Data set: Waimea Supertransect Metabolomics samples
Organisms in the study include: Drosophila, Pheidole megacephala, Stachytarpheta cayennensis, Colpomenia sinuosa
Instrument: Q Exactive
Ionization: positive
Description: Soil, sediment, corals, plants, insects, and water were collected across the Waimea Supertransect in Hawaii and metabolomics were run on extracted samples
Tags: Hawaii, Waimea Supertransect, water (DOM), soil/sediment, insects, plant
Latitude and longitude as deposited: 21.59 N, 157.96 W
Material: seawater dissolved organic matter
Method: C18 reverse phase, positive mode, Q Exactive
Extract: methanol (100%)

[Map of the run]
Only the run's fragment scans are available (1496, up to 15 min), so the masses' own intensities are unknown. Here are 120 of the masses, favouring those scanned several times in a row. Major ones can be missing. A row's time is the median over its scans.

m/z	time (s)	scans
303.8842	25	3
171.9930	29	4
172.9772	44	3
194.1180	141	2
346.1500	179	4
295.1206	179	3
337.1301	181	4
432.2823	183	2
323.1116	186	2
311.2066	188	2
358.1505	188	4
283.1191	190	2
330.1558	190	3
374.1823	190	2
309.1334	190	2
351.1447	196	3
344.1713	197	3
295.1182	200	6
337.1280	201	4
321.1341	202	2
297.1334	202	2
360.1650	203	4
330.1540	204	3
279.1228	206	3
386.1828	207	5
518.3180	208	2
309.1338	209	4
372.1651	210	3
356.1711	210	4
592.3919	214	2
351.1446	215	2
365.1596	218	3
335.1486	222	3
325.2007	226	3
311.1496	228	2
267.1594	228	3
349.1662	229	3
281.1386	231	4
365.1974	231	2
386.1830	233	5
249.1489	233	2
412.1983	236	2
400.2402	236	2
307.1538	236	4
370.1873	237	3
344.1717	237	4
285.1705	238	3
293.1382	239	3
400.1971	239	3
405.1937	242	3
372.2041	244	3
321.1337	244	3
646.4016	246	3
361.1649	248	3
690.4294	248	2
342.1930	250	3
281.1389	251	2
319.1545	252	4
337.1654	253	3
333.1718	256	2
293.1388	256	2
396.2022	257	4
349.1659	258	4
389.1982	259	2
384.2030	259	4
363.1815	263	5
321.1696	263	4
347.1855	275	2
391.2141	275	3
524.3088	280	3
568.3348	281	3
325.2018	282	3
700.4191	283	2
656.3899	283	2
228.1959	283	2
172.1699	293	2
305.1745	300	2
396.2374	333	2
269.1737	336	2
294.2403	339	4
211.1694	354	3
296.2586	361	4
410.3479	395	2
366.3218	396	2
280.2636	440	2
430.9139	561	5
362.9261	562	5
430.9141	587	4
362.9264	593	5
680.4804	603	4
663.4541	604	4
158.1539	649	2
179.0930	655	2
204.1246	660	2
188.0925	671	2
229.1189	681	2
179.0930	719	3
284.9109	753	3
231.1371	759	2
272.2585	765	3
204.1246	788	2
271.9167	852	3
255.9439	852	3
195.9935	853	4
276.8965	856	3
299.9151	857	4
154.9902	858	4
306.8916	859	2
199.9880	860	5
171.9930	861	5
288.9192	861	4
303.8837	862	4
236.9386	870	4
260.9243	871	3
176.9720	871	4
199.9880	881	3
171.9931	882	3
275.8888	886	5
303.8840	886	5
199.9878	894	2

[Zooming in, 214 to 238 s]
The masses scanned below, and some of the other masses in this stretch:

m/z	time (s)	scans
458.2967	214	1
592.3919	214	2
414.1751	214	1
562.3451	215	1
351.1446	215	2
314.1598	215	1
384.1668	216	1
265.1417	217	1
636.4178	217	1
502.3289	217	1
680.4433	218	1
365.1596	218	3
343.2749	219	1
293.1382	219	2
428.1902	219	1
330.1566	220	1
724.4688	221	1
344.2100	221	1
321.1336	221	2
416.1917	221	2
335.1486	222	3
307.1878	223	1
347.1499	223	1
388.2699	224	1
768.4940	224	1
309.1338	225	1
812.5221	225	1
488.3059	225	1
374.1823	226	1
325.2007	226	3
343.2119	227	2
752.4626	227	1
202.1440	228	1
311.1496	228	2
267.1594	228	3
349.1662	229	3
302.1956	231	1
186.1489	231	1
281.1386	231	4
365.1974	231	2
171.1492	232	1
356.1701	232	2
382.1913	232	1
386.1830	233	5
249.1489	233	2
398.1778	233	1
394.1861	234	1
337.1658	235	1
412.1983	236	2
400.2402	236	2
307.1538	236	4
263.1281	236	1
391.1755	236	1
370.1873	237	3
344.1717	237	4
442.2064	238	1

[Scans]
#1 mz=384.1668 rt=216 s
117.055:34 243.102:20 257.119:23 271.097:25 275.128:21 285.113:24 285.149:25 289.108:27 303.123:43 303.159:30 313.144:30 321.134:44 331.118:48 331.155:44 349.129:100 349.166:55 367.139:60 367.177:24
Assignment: C18H26NO8+; most likely C18H22O8 as [M+NH4]+. No structure assigned.
Annotated peaks: 117.055: C5H9O3+; 243.102: C15H15O3+; 257.119: C16H17O3+; 271.097: C16H15O4+; 275.128: C16H19O4+; 285.113: C17H17O4+; 289.108: C16H17O5+; 303.123: C17H19O5+; 321.134: C17H21O6+ (CH5NO2 lost); 331.118: C18H19O6+ (2 H2O + NH3 lost); 349.129: C18H21O7+ (H2O + NH3 lost); 367.139: C18H23O8+ (NH3 lost)

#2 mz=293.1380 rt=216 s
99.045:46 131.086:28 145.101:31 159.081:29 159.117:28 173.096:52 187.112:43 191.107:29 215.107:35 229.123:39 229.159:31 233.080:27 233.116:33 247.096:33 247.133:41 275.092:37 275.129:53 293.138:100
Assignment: The ion is C16H21O5+.
Annotated peaks: 99.045: C5H7O2+; 131.086: C10H11+; 145.101: C11H13+; 159.081: C11H11O+; 159.117: C12H15+; 173.096: C12H13O+; 187.112: C13H15O+; 191.107: C12H15O2+; 215.107: C14H15O2+ (C2H6O3 lost); 229.123: C15H17O2+ (CH2O2 + H2O lost); 247.096: C14H15O4+ (C2H6O lost); 247.133: C15H19O3+ (CH2O2 lost); 275.129: C16H19O4+ (H2O lost); 293.138: C16H21O5+ (precursor)

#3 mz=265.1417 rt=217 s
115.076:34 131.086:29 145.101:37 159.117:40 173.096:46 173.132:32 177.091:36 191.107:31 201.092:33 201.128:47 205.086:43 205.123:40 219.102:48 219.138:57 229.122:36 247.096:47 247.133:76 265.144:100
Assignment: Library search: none. No confident formula. Precursor loses H2O to 247.133, 2 H2O to 229.122, CH2O2 to 219.138. By mass alone: 159.117 C12H15+, 131.086 C10H11+.

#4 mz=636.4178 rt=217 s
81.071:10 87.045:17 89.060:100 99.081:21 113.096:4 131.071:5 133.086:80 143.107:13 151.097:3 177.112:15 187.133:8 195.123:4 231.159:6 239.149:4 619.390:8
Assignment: C28H62NO14+; most likely C28H58O14 as [M+NH4]+. No structure assigned.
Annotated peaks: 81.071: C6H9+; 87.045: C4H7O2+; 89.060: C4H9O2+; 99.081: C6H11O+; 131.071: C6H11O3+; 133.086: C6H13O3+; 143.107: C8H15O2+; 177.112: C8H17O4+; 187.133: C10H19O3+; 231.159: C12H23O4+; 619.390: C28H59O14+ (NH3 lost)

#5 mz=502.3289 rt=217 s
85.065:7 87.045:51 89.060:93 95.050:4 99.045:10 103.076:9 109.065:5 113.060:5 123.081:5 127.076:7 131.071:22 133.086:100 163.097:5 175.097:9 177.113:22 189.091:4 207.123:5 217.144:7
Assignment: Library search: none. Formula candidates: C26H49NO6P+ 0.53. The first would be C26H48NO6P as [M+H]+. Assuming C26H49NO6P+: peaks explained: 189.091 C12H13O2+, 131.071 C6H11O3+, 127.076 C7H11O2+, 123.081 C8H11O+, 113.060 C6H9O2+, 109.065 C7H9O+, 103.076 C5H11O2+, 99.045 C5H7O2+, 87.045 C4H7O2+, 85.065 C5H9O+.

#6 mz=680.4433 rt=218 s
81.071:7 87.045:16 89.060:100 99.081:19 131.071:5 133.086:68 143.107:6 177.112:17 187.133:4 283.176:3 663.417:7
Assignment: Tentatively OCCOCCOCCOCCOCCOCCOCCCCOCCOCCOCCOCCOCCOCCOCCO or a related isomer (C30H62O15, [M+NH4]+). Likely class: Organooxygen compounds.
Annotated peaks: 81.071: C6H9+; 87.045: C4H7O2+; 89.060: C4H9O2+; 99.081: C6H11O+; 131.071: C6H11O3+; 133.086: C6H13O3+; 143.107: C8H15O2+; 177.112: C8H17O4+; 187.133: C10H19O3+; 663.417: C30H63O15+ (NH3 lost)

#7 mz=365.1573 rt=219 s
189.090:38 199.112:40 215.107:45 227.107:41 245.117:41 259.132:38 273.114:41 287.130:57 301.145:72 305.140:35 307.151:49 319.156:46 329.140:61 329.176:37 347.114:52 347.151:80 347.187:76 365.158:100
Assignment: C19H25O7+; most likely C19H24O7 as [M+H]+. No structure assigned. This scan alone may not settle the call.
Annotated peaks: 199.112: C14H15O+; 215.107: C14H15O2+; 227.107: C15H15O2+; 245.117: C15H17O3+; 273.114: C16H17O4+ (C3H8O3 lost); 287.130: C17H19O4+ (C2H6O3 lost); 301.145: C18H21O4+ (CH2O2 + H2O lost); 305.140: C17H21O5+ (C2H4O2 lost); 319.156: C18H23O5+ (CH2O2 lost); 329.140: C19H21O5+ (2 H2O lost); 347.151: C19H23O6+ (H2O lost); 365.158: C19H25O7+ (precursor)

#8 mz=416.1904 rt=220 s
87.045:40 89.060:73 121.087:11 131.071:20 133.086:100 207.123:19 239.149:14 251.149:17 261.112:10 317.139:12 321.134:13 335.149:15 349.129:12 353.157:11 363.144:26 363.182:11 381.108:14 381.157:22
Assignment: C19H30NO9+; most likely C19H26O9 as [M+NH4]+. No structure assigned.
Annotated peaks: 87.045: C4H7O2+; 89.060: C4H9O2+; 121.087: C5H13O3+; 131.071: C6H11O3+; 133.086: C6H13O3+; 207.123: C9H19O5+; 239.149: C10H23O6+; 251.149: C11H23O6+; 317.139: C18H21O5+; 321.134: C17H21O6+; 335.149: C18H23O6+; 349.129: C18H21O7+; 363.144: C19H23O7+ (2 H2O + NH3 lost); 381.157: C19H25O8+ (H2O + NH3 lost)

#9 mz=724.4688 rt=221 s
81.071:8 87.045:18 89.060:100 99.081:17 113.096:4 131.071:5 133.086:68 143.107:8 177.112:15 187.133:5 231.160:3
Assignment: Tentative composition C32H70NO16+.
Candidates for C32H66O16 [M+NH4]+, with the chance of each: OCCOCCOCCOCCOCCOCCOCCOCCCCOCCOCCOCCOCCOCCOCCOCCO (in silico) 0.11; CCOCCOCCOCCOCCOCCOCCOCCOCCOCCOCCOCCOCCOCCOCCOCCO 0.04; other 0.85
Annotated peaks: 81.071: C6H9+; 87.045: C4H7O2+; 89.060: C4H9O2+; 99.081: C6H11O+; 113.096: C7H13O+; 131.071: C6H11O3+; 133.086: C6H13O3+; 143.107: C8H15O2+; 177.112: C8H17O4+; 187.133: C10H19O3+

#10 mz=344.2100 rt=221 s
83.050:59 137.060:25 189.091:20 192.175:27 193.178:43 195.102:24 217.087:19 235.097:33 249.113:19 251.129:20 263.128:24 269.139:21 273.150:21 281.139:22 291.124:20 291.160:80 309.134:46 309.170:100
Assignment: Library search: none. No confident formula. By mass alone: 83.050 C5H7O+.

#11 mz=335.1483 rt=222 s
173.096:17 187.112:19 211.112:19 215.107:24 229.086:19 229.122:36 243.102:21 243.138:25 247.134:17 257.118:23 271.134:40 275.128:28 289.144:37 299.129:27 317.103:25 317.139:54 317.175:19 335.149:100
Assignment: The ion is C18H23O6+.
Annotated peaks: 187.112: C13H15O+; 211.112: C15H15O+; 215.107: C14H15O2+; 229.086: C14H13O3+; 229.122: C15H17O2+; 243.102: C15H15O3+ (C3H8O3 lost); 243.138: C16H19O2+ (C2H4O4 lost); 247.134: C15H19O3+ (C3H4O3 lost); 257.118: C16H17O3+ (C2H6O3 lost); 271.134: C17H19O3+ (CH2O2 + H2O lost); 275.128: C16H19O4+ (C2H4O2 lost); 289.144: C17H21O4+ (CH2O2 lost); 299.129: C18H19O4+ (2 H2O lost); 317.139: C18H21O5+ (H2O lost); 335.149: C18H23O6+ (precursor)

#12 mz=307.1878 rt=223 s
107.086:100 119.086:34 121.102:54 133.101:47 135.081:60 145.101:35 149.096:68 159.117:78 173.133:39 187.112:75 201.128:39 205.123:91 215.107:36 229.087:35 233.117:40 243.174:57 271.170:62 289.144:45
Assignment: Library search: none. Formula candidates: C16H28NaO4+ 0.09. By mass alone: 121.102 C9H13+, 107.086 C8H11+.

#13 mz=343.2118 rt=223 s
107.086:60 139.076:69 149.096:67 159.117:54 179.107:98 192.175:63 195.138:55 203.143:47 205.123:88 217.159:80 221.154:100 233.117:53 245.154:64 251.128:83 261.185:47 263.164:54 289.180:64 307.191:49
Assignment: C18H31O6+; most likely C18H30O6 as [M+H]+. No structure assigned.
Annotated peaks: 107.086: C8H11+; 139.076: C8H11O2+; 149.096: C10H13O+; 159.117: C12H15+; 179.107: C11H15O2+; 195.138: C12H19O2+; 217.159: C15H21O+; 221.154: C14H21O2+; 245.154: C16H21O2+; 261.185: C17H25O2+; 263.164: C16H23O3+; 289.180: C18H25O3+ (3 H2O lost); 307.191: C18H27O4+ (2 H2O lost)

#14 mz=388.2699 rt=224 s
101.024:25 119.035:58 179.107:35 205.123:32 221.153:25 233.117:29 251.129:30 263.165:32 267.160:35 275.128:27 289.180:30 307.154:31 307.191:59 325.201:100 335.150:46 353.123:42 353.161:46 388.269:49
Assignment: Tentative composition C20H38NO6+. This scan alone may not settle the call.

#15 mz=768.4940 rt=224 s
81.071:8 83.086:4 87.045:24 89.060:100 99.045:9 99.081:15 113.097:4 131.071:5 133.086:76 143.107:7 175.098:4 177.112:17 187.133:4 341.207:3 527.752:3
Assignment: C34H74NO17+; most likely C34H70O17 as [M+NH4]+. No structure assigned. Likely class: Organooxygen compounds.
Candidates for C34H70O17 [M+NH4]+, with the chance of each: CCC(CO)(COCCOCCOCCOCCOCCOCCOCCO)COCCOCCOCCOCCOCCOCCOCCO (in silico) 0.07; CCC(COCCOCCOCCOCCO)(COCCOCCOCCOCCOCCO)COCCOCCOCCOCCOCCO (in silico) 0.04; other 0.89
Annotated peaks: 81.071: C6H9+; 87.045: C4H7O2+; 89.060: C4H9O2+; 99.045: C5H7O2+; 99.081: C6H11O+; 131.071: C6H11O3+; 133.086: C6H13O3+; 143.107: C8H15O2+; 175.098: C8H15O4+; 177.112: C8H17O4+

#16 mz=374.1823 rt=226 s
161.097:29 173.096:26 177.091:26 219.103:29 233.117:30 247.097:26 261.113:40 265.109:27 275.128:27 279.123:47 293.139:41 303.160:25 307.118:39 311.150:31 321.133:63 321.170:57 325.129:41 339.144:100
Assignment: C17H28NO8+; most likely C17H24O8 as [M+NH4]+. No structure assigned.
Annotated peaks: 161.097: C11H13O+; 173.096: C12H13O+; 177.091: C11H13O2+; 233.117: C14H17O3+; 247.097: C14H15O4+; 261.113: C15H17O4+; 265.109: C14H17O5+; 275.128: C16H19O4+; 279.123: C15H19O5+; 293.139: C16H21O5+; 307.118: C16H19O6+; 311.150: C16H23O6+ (CH5NO2 lost); 321.133: C17H21O6+ (2 H2O + NH3 lost); 325.129: C16H21O7+; 339.144: C17H23O7+ (H2O + NH3 lost)

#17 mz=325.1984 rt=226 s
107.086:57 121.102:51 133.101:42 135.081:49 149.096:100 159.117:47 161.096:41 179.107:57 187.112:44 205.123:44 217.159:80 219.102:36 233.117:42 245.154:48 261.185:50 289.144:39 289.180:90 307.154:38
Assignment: Comes out with scan 13, and the two masses fit one molecule, C18H30O6, as [M+H]+ there and [M+H-H2O]+ here. Going by this scan only: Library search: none. No confident formula. By mass alone: 159.117 C12H15+, 133.101 C10H13+, 121.102 C9H13+, 107.086 C8H11+.

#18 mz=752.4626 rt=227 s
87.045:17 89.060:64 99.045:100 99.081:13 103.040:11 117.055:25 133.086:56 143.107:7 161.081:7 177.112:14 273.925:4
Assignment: C33H70NO17+; most likely C33H66O17 as [M+NH4]+. No structure assigned.
Annotated peaks: 87.045: C4H7O2+; 89.060: C4H9O2+; 99.045: C5H7O2+; 99.081: C6H11O+; 103.040: C4H7O3+; 117.055: C5H9O3+; 133.086: C6H13O3+; 143.107: C8H15O2+; 161.081: C7H13O4+; 177.112: C8H17O4+

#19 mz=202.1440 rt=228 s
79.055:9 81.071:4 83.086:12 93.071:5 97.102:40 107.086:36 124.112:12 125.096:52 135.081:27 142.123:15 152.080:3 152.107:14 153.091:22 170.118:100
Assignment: C10H20NO3+; most likely C10H19NO3 as [M+H]+. No structure assigned. Likely class: Fatty Acyls.
Candidates for C10H19NO3 [M+H]+, with the chance of each: methyl 9-amino-9-oxononanoate, COC(=O)CCCCCCCC(N)=O 0.42; 10-amino-10-oxodecanoic acid, NC(=O)CCCCCCCCC(=O)O 0.03; 8-amino-3,6-dimethyl-8-oxooctanoic acid, CC(CCC(C)CC(=O)O)CC(N)=O 0.03; other 0.52
Annotated peaks: 79.055: C6H7+; 83.086: C6H11+; 93.071: C7H9+; 97.102: C7H13+; 107.086: C8H11+; 124.112: C8H14N+ (C2H6O3 lost); 125.096: C8H13O+ (C2H7NO2 lost); 135.081: C9H11O+; 142.123: C8H16NO+ (C2H4O2 lost); 152.107: C9H14NO+; 153.091: C9H13O2+; 170.118: C9H16NO2+ (CH4O lost)

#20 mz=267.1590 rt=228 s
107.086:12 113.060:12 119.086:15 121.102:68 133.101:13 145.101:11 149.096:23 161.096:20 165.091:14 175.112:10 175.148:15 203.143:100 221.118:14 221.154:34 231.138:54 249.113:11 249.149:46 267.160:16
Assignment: The ion is C15H23O4+. Likely class: Prenol lipids.
Annotated peaks: 107.086: C8H11+; 113.060: C6H9O2+; 119.086: C9H11+; 121.102: C9H13+; 133.101: C10H13+; 145.101: C11H13+; 149.096: C10H13O+; 161.096: C11H13O+; 165.091: C10H13O2+; 175.112: C12H15O+ (C3H8O3 lost); 175.148: C13H19+ (C2H4O4 lost); 203.143: C14H19O+ (CH2O2 + H2O lost); 221.118: C13H17O3+ (C2H6O lost); 221.154: C14H21O2+ (CH2O2 lost); 231.138: C15H19O2+ (2 H2O lost); 249.149: C15H21O3+ (H2O lost); 267.160: C15H23O4+ (precursor)

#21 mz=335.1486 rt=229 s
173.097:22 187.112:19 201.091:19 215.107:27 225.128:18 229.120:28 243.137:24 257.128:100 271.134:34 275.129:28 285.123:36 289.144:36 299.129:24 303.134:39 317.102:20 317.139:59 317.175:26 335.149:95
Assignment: The ion is C18H23O6+. This scan alone may not settle the call.
Annotated peaks: 173.097: C12H13O+; 187.112: C13H15O+; 201.091: C13H13O2+; 215.107: C14H15O2+; 225.128: C16H17O+; 271.134: C17H19O3+ (CH2O2 + H2O lost); 275.129: C16H19O4+ (C2H4O2 lost); 289.144: C17H21O4+ (CH2O2 lost); 299.129: C18H19O4+ (2 H2O lost); 317.139: C18H21O5+ (H2O lost); 335.149: C18H23O6+ (precursor)

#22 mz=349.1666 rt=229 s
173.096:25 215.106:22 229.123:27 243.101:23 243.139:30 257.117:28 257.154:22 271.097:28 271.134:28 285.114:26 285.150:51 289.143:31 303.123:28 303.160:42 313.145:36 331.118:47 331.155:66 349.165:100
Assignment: C19H25O6+; most likely C19H24O6 as [M+H]+. No structure assigned.
Annotated peaks: 173.096: C12H13O+; 215.106: C14H15O2+; 229.123: C15H17O2+; 243.139: C16H19O2+; 257.154: C17H21O2+ (C2H4O4 lost); 271.097: C16H15O4+; 271.134: C17H19O3+ (C2H6O3 lost); 285.114: C17H17O4+; 285.150: C18H21O3+ (CH2O2 + H2O lost); 289.143: C17H21O4+ (C2H4O2 lost); 303.123: C17H19O5+ (C2H6O lost); 303.160: C18H23O4+ (CH2O2 lost); 313.145: C19H21O4+ (2 H2O lost); 331.155: C19H23O5+ (H2O lost); 349.165: C19H25O6+ (precursor)

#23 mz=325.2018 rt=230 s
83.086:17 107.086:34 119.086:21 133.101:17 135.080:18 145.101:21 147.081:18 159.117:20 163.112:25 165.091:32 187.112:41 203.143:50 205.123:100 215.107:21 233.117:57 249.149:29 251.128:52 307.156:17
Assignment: Comes out with scan 13, and the two masses fit one molecule, C18H30O6, as [M+H]+ there and [M+H-H2O]+ here. That would make the ion C18H29O5+.
Annotated peaks: 83.086: C6H11+; 107.086: C8H11+; 119.086: C9H11+; 133.101: C10H13+; 135.080: C9H11O+; 145.101: C11H13+; 147.081: C10H11O+; 159.117: C12H15+; 163.112: C11H15O+; 165.091: C10H13O2+; 203.143: C14H19O+; 205.123: C13H17O2+; 249.149: C15H21O3+ (C3H8O2 lost); 251.128: C14H19O4+ (C4H10O lost)

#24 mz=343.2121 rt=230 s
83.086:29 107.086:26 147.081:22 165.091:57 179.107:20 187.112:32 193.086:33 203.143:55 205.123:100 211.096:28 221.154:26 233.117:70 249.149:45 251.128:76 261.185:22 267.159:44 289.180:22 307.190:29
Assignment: Tentative composition C18H31O6+.
Annotated peaks: 83.086: C6H11+; 107.086: C8H11+; 147.081: C10H11O+; 165.091: C10H13O2+; 179.107: C11H15O2+; 187.112: C13H15O+; 211.096: C11H15O4+; 221.154: C14H21O2+; 249.149: C15H21O3+; 261.185: C17H25O2+; 267.159: C15H23O4+ (C3H8O2 lost); 289.180: C18H25O3+ (3 H2O lost); 307.190: C18H27O4+ (2 H2O lost)

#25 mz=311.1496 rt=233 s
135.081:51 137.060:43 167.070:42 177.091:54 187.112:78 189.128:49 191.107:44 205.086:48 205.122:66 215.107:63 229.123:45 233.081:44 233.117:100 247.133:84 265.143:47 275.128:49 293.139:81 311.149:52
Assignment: C16H23O6+; most likely C16H22O6 as [M+H]+. No structure assigned.
Annotated peaks: 135.081: C9H11O+; 137.060: C8H9O2+; 167.070: C9H11O3+; 177.091: C11H13O2+; 187.112: C13H15O+; 189.128: C13H17O+; 191.107: C12H15O2+; 205.086: C12H13O3+; 205.122: C13H17O2+; 215.107: C14H15O2+; 229.123: C15H17O2+; 233.081: C13H13O4+; 233.117: C14H17O3+ (C2H6O3 lost); 247.133: C15H19O3+ (CH2O2 + H2O lost); 265.143: C15H21O4+ (CH2O2 lost); 275.128: C16H19O4+ (2 H2O lost); 293.139: C16H21O5+ (H2O lost); 311.149: C16H23O6+ (precursor)

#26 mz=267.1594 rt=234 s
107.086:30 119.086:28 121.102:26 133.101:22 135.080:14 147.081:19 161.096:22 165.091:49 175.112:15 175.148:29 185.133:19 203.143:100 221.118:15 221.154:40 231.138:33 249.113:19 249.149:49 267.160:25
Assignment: The ion is C15H23O4+. Likely class: Prenol lipids.
Annotated peaks: 107.086: C8H11+; 119.086: C9H11+; 121.102: C9H13+; 133.101: C10H13+; 135.080: C9H11O+; 147.081: C10H11O+; 161.096: C11H13O+; 165.091: C10H13O2+; 175.112: C12H15O+ (C3H8O3 lost); 175.148: C13H19+ (C2H4O4 lost); 185.133: C14H17+; 203.143: C14H19O+ (CH2O2 + H2O lost); 221.118: C13H17O3+ (C2H6O lost); 221.154: C14H21O2+ (CH2O2 lost); 231.138: C15H19O2+ (2 H2O lost); 249.149: C15H21O3+ (H2O lost); 267.160: C15H23O4+ (precursor)

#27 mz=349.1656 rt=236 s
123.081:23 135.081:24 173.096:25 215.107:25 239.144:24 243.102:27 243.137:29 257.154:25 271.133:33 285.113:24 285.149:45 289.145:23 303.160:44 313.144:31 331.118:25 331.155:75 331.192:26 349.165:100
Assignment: The ion is C19H25O6+.
Annotated peaks: 123.081: C8H11O+; 135.081: C9H11O+; 173.096: C12H13O+; 215.107: C14H15O2+; 239.144: C17H19O+; 243.102: C15H15O3+; 257.154: C17H21O2+ (C2H4O4 lost); 271.133: C17H19O3+ (C2H6O3 lost); 285.113: C17H17O4+; 285.149: C18H21O3+ (CH2O2 + H2O lost); 289.145: C17H21O4+ (C2H4O2 lost); 303.160: C18H23O4+ (CH2O2 lost); 313.144: C19H21O4+ (2 H2O lost); 331.155: C19H23O5+ (H2O lost); 349.165: C19H25O6+ (precursor)

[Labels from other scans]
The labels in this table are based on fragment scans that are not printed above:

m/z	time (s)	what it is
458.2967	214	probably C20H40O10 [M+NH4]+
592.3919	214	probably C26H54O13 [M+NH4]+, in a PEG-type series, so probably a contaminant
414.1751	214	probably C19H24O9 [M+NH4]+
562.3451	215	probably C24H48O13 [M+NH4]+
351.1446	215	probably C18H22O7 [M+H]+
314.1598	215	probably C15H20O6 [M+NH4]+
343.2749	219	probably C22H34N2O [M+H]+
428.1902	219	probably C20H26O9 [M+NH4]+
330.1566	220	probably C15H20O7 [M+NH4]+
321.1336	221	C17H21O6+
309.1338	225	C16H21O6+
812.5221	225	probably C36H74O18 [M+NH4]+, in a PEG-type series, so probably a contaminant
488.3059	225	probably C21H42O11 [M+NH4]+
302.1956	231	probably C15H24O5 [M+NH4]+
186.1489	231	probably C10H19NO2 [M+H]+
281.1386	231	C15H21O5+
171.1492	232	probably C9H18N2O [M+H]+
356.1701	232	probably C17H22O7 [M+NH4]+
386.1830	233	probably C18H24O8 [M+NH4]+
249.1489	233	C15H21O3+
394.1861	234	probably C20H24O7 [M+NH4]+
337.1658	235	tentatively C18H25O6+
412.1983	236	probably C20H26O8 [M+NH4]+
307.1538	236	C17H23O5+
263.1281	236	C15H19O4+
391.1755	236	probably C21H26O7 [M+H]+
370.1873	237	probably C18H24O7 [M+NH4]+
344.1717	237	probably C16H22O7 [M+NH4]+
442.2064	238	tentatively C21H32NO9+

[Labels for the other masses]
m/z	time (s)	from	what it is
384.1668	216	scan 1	probably C18H22O8 [M+NH4]+
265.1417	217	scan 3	unknown
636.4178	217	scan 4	probably C28H58O14 [M+NH4]+, in a PEG-type series, so probably a contaminant
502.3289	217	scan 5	unknown
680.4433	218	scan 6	tentatively OCCOCCOCCOCCOCCOCCOCCCCOCCOCCOCCOCCOCCOCCOCCO or an isomer, C30H62O15 [M+NH4]+, usually a lab contaminant
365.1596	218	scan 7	probably C19H24O7 [M+H]+
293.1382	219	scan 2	C16H21O5+
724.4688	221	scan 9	tentatively C32H70NO16+, in a PEG-type series, so probably a contaminant
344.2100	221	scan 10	unknown
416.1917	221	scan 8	probably C19H26O9 [M+NH4]+
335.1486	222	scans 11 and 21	C18H23O6+
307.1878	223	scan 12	unknown
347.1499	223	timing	probably [M+H-H2O]+ of the molecule that gives 365.1596 (C19H24O7)
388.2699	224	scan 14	tentatively C20H38NO6+
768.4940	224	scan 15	probably C34H70O17 [M+NH4]+, in a PEG-type series, so probably a contaminant
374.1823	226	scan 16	probably C17H24O8 [M+NH4]+
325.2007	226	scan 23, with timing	probably [M+H-H2O]+ of the molecule that gives 343.2119 (C18H30O6)
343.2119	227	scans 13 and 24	probably C18H30O6 [M+H]+
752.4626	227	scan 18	probably C33H66O17 [M+NH4]+
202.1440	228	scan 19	probably C10H19NO3 [M+H]+
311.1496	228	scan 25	probably C16H22O6 [M+H]+
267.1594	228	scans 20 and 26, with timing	probably [M+H-H2O]+ of the molecule that gives 302.1956 (C15H24O5)
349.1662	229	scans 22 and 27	probably C19H24O6 [M+H]+
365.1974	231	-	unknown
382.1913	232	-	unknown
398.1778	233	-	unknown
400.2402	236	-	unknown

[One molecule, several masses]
- At 218 s, 2 masses probably come from one molecule, C19H24O7: 365.1596 [M+H]+ and 347.1499 [M+H-H2O]+.
- At 227 s, 2 masses probably come from one molecule, C18H30O6: 343.2119 [M+H]+ and 325.2007 [M+H-H2O]+.
- At 231 s, 2 masses probably come from one molecule, C15H24O5: 302.1956 [M+NH4]+ and 267.1594 [M+H-H2O]+.